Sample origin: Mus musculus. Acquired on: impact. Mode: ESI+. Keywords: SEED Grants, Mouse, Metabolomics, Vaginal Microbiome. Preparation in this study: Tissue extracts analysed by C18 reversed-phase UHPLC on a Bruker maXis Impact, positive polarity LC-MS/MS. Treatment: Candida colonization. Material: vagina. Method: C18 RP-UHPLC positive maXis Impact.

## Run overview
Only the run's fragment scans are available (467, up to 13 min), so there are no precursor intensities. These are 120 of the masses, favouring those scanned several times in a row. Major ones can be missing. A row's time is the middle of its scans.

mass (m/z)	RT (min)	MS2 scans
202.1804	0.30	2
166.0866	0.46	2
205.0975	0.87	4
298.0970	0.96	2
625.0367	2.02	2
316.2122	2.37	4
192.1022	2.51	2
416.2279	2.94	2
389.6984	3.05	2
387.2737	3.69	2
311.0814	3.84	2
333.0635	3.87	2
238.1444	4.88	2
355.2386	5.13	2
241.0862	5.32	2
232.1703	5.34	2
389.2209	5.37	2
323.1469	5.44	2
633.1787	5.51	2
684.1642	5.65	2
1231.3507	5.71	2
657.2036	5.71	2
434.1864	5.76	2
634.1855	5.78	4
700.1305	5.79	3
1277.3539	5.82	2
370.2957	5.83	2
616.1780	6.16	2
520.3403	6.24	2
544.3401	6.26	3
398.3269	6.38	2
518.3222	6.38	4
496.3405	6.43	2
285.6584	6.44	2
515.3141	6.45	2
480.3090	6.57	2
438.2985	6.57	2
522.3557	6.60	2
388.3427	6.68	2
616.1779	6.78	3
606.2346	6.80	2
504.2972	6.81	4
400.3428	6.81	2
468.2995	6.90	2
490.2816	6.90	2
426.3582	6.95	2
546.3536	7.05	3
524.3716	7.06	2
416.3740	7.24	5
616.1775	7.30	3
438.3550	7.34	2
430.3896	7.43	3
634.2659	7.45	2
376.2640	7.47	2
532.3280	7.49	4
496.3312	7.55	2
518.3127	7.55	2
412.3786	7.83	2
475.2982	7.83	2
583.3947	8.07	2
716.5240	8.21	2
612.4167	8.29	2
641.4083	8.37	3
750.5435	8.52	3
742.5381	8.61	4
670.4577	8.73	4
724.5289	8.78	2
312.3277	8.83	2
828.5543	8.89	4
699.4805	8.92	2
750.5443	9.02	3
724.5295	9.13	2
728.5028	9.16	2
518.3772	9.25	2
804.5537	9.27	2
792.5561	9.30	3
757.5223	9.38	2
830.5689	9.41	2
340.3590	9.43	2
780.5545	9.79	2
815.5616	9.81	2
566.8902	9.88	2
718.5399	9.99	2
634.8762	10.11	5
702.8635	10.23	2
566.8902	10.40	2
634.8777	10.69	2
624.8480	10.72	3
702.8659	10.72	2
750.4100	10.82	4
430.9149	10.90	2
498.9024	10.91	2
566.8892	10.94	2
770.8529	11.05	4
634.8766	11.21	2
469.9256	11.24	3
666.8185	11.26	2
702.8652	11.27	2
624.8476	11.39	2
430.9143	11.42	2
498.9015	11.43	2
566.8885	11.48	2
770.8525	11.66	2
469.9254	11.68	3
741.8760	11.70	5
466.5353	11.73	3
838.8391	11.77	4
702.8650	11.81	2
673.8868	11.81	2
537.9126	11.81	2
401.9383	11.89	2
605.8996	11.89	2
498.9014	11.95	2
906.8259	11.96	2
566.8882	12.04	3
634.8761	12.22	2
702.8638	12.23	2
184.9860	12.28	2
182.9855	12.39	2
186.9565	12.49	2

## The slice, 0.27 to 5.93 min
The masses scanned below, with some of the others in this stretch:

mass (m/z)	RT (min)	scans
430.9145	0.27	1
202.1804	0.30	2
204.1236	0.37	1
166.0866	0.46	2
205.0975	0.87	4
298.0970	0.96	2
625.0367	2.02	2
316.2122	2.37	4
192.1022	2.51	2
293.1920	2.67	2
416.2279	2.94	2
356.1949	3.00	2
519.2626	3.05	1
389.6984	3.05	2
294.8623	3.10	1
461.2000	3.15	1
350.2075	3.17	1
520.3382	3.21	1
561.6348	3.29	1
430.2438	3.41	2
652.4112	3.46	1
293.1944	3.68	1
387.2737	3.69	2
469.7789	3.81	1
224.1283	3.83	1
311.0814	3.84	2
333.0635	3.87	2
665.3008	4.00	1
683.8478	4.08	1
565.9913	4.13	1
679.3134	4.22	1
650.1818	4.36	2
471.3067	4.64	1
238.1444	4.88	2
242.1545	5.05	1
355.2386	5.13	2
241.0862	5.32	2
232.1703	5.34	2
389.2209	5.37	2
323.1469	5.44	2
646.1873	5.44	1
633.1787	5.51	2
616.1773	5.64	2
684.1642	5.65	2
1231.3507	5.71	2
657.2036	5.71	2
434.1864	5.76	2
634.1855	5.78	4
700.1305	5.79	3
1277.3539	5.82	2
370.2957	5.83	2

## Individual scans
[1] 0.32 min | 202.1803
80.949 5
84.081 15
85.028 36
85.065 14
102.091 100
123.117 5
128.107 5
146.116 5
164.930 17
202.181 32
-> [M+H]+ of C11H23NO2, probably 4-Hydroxy-1-(2-hydroxyethyl)-2,2,6,6-tetramethylpiperidine, CC1(C)CC(O)CC(C)(C)N1CCO. Class: Piperidines.
Chance of each structure for C11H23NO2 [M+H]+:
  4-Hydroxy-1-(2-hydroxyethyl)-2,2,6,6-tetramethylpiperidine, CC1(C)CC(O)CC(C)(C)N1CCO (0.78)
  1-hydroxy-2,2,6-trimethyl-6-propylpiperidin-4-ol, CCCC1(C)CC(O)CC(C)(C)N1O (0.03)
  something else (0.19)

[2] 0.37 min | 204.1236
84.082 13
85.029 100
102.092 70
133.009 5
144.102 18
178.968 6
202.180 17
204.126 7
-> Composition C9H18NO4+; not identified further.

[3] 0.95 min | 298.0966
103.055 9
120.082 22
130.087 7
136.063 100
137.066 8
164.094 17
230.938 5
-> Likely formula C11H15N5O3S ([M+H]+, ion C11H16N5O3S+). A better scan would help confirm this.
Chance of each structure for C11H15N5O3S [M+H]+:
  5'-methylthioadenosine, CSCC1OC(n2cnc3c(N)ncnc32)C(O)C1O (0.23)
  CC1(n2cnc3c(N)ncnc32)OC(CO)C(O)C1S (0.03)
  something else (0.74)

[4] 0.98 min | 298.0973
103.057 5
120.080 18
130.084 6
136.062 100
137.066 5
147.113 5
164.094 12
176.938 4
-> Likely formula C11H15N5O3S ([M+H]+, ion C11H16N5O3S+).
Chance of each structure for C11H15N5O3S [M+H]+:
  5'-methylthioadenosine, CSCC1OC(n2cnc3c(N)ncnc32)C(O)C1O (0.26)
  CC1(n2cnc3c(N)ncnc32)OC(CO)C(O)C1S (0.03)
  something else (0.71)

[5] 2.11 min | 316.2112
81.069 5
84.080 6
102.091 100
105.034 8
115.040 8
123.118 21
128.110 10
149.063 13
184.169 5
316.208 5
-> Likely formula C16H29NO5 ([M+H]+, ion C16H30NO5+). A better scan would help confirm this.
Chance of each structure for C16H29NO5 [M+H]+:
  COC(=O)CCC(=O)OCCN1C(C)(C)CC(O)CC1(C)C (0.07)
  CC1(C)CC(OC(=O)CCCC(=O)O)CC(C)(C)N1CCO (in silico) (0.03)
  COC(=O)CCC(=O)OC1CC(C)(C)N(CCO)C(C)(C)C1 (in silico) (0.03)
  something else (0.87)

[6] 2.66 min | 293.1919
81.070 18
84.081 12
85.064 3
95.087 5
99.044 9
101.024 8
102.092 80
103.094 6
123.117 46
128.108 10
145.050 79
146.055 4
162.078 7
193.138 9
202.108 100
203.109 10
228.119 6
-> Fragments with one fitting formula: 123.117 C9H15+, 84.081 C5H10N+, 81.070 C6H9+.

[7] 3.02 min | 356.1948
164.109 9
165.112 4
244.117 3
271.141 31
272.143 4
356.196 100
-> Composition C18H27N3NaO3+; not identified further. This ion alone may not settle the call.

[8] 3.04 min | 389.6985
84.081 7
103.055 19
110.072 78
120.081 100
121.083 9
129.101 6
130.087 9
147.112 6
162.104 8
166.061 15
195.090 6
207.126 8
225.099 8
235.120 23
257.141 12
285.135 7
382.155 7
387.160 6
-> Fragments with one fitting formula: 120.081 C8H10N+, 110.072 C5H8N3+, 103.055 C8H7+, 84.081 C5H10N+. Possible markers: 120.081 (phenylalanine immonium), 110.072 (histidine immonium).

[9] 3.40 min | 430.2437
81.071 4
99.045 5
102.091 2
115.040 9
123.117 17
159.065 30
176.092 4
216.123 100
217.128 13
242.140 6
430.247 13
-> [M+H]+ of C21H35NO8, probably COC(=O)CCC(=O)OCCN1C(C)(C)CC(OC(=O)CCC(=O)OC)CC1(C)C.
Chance of each structure for C21H35NO8 [M+H]+:
  COC(=O)CCC(=O)OCCN1C(C)(C)CC(OC(=O)CCC(=O)OC)CC1(C)C (0.78)
  something else (0.22)

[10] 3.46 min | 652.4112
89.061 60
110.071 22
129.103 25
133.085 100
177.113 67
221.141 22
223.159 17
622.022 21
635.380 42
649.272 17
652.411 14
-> Composition C28H62NO15+; not identified further.

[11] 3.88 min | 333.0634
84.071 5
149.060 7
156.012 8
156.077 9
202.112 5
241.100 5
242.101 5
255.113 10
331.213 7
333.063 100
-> Best ion formula, uncertain: C12H14N4NaO4S+. A better scan would help confirm this.

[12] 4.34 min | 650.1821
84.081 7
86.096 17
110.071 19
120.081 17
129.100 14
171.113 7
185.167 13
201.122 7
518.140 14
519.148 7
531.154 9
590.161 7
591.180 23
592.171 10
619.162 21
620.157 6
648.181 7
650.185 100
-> C27H27F3N7O9+ fits the precursor's mass; [M+H]+ of C27H26F3N7O9. Structure not assigned.

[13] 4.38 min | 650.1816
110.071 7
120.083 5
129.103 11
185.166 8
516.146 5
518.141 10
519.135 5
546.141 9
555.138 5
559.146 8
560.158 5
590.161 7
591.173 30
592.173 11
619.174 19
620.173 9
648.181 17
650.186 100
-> Precursor loses CH2O to 620.173, C2H4O2 to 590.161, C5H8O4 to 518.141. Fragments with one fitting formula: 129.103 C6H13N2O+.

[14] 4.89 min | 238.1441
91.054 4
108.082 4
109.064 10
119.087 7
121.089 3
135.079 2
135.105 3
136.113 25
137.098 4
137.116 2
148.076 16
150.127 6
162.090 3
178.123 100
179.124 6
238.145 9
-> Precursor loses C2H4O2 to 178.123. Likely formula C13H19NO3 ([M+H]+, ion C13H20NO3+).

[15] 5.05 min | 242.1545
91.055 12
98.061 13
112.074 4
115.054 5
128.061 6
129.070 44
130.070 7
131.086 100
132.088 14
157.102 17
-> Composition C16H20NO+; not identified further.

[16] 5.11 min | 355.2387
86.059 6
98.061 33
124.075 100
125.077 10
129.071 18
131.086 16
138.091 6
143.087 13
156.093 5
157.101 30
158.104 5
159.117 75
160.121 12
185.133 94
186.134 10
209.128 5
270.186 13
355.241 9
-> Best ion formula, uncertain: C22H31N2O2+.

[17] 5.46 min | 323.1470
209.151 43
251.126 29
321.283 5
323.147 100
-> Best ion formula, uncertain: C15H24NaO6+.
Chance of each structure for C15H24O6 [M+Na]+:
  2-[2-(2-prop-2-enoyloxypropoxy)propoxy]propyl prop-2-enoate, C=CC(=O)OCC(C)OCC(C)OCC(C)OC(=O)C=C (0.14)
  something else (0.86)

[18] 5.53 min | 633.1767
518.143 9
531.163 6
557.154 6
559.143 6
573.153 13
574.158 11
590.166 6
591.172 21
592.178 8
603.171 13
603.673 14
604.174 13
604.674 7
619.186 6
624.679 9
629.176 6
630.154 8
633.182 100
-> Best ion formula, uncertain: C28H34NaO15+. A better scan would help confirm this.

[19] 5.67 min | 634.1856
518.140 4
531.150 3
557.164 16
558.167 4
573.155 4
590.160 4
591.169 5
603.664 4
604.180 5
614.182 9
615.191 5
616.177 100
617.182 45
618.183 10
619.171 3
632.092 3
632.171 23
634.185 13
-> Precursor loses H2O to 616.177. Tentative formulas, best first: C26H31F3N3O12+, score 0.50; C28H35ClF2NO11+, score 0.50.

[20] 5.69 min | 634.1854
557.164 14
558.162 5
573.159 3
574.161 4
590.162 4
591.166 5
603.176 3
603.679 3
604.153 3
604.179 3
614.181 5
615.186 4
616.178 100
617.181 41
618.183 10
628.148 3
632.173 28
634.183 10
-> Ion C26H31F3N3O12+; neutral C26H30F3N3O12, RDBE 12; structure open.

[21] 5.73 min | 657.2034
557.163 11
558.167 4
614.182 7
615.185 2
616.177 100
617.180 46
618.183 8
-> Precursor ion composition C35H26FN8O5+; no structure assigned.

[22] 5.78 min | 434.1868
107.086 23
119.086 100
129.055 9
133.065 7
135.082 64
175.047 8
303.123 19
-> Fragments with one fitting formula: 129.055 C6H9O3+, 119.086 C9H11+, 107.086 C8H11+.

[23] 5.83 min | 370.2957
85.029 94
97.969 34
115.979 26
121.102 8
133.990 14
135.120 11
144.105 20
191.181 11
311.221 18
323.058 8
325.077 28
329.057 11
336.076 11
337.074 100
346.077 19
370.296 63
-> Composition C21H40NO4+; not identified further. Some main peaks are unassigned, so the spectrum may be mixed.

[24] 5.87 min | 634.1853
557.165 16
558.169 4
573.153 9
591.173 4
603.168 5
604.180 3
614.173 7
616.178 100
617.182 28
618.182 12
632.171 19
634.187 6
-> Tentative formulas, best first: C26H31F3N3O12+, score 0.47.

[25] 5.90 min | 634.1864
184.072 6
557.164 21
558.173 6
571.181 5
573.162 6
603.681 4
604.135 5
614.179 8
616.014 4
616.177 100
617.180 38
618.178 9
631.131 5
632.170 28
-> Precursor loses H2O to 616.177.

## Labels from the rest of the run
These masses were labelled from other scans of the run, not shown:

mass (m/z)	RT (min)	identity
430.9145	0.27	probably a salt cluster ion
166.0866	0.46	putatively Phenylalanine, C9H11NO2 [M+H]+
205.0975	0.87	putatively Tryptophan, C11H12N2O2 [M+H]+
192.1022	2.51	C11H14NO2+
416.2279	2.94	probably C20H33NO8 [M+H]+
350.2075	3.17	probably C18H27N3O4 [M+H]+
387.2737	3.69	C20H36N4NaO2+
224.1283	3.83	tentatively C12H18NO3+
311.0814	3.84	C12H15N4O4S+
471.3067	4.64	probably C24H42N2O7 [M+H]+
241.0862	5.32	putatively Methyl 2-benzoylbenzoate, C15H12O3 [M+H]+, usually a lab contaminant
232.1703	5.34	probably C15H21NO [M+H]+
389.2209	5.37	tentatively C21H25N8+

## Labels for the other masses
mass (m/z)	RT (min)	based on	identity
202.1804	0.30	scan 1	likely 4-Hydroxy-1-(2-hydroxyethyl)-2,2,6,6-tetramethylpiperidine, C11H23NO2 [M+H]+, usually a lab contaminant
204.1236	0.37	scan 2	C9H18NO4+
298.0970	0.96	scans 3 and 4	probably C11H15N5O3S [M+H]+
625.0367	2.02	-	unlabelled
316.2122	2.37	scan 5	probably C16H29NO5 [M+H]+
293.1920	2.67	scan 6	unlabelled
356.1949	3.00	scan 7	probably C18H27N3NaO3+
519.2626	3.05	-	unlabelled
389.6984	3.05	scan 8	unlabelled
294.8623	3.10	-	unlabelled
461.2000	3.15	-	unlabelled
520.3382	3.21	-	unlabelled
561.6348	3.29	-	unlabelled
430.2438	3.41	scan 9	likely COC(=O)CCC(=O)OCCN1C(C)(C)CC(OC(=O)CCC(=O)OC)CC1(C)C, C21H35NO8 [M+H]+, usually a lab contaminant
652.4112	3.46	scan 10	C28H62NO15+
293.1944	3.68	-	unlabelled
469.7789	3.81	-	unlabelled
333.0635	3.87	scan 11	tentatively C12H14N4NaO4S+
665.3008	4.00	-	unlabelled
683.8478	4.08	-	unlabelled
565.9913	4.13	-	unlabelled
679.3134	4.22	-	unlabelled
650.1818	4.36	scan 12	probably C27H26F3N7O9 [M+H]+
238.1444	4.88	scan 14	probably C13H19NO3 [M+H]+
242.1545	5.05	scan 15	C16H20NO+
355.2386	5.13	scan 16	tentatively C22H31N2O2+
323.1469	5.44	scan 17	tentatively C15H24NaO6+
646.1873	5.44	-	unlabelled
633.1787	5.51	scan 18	tentatively C28H34NaO15+
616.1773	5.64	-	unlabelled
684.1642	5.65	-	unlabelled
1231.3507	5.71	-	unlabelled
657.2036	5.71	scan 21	C35H26FN8O5+
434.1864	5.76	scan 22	unlabelled
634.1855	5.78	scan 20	C26H31F3N3O12+
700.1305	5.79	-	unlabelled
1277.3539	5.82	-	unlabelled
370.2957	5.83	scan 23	probably C21H40NO4+ (the spectrum may be mixed)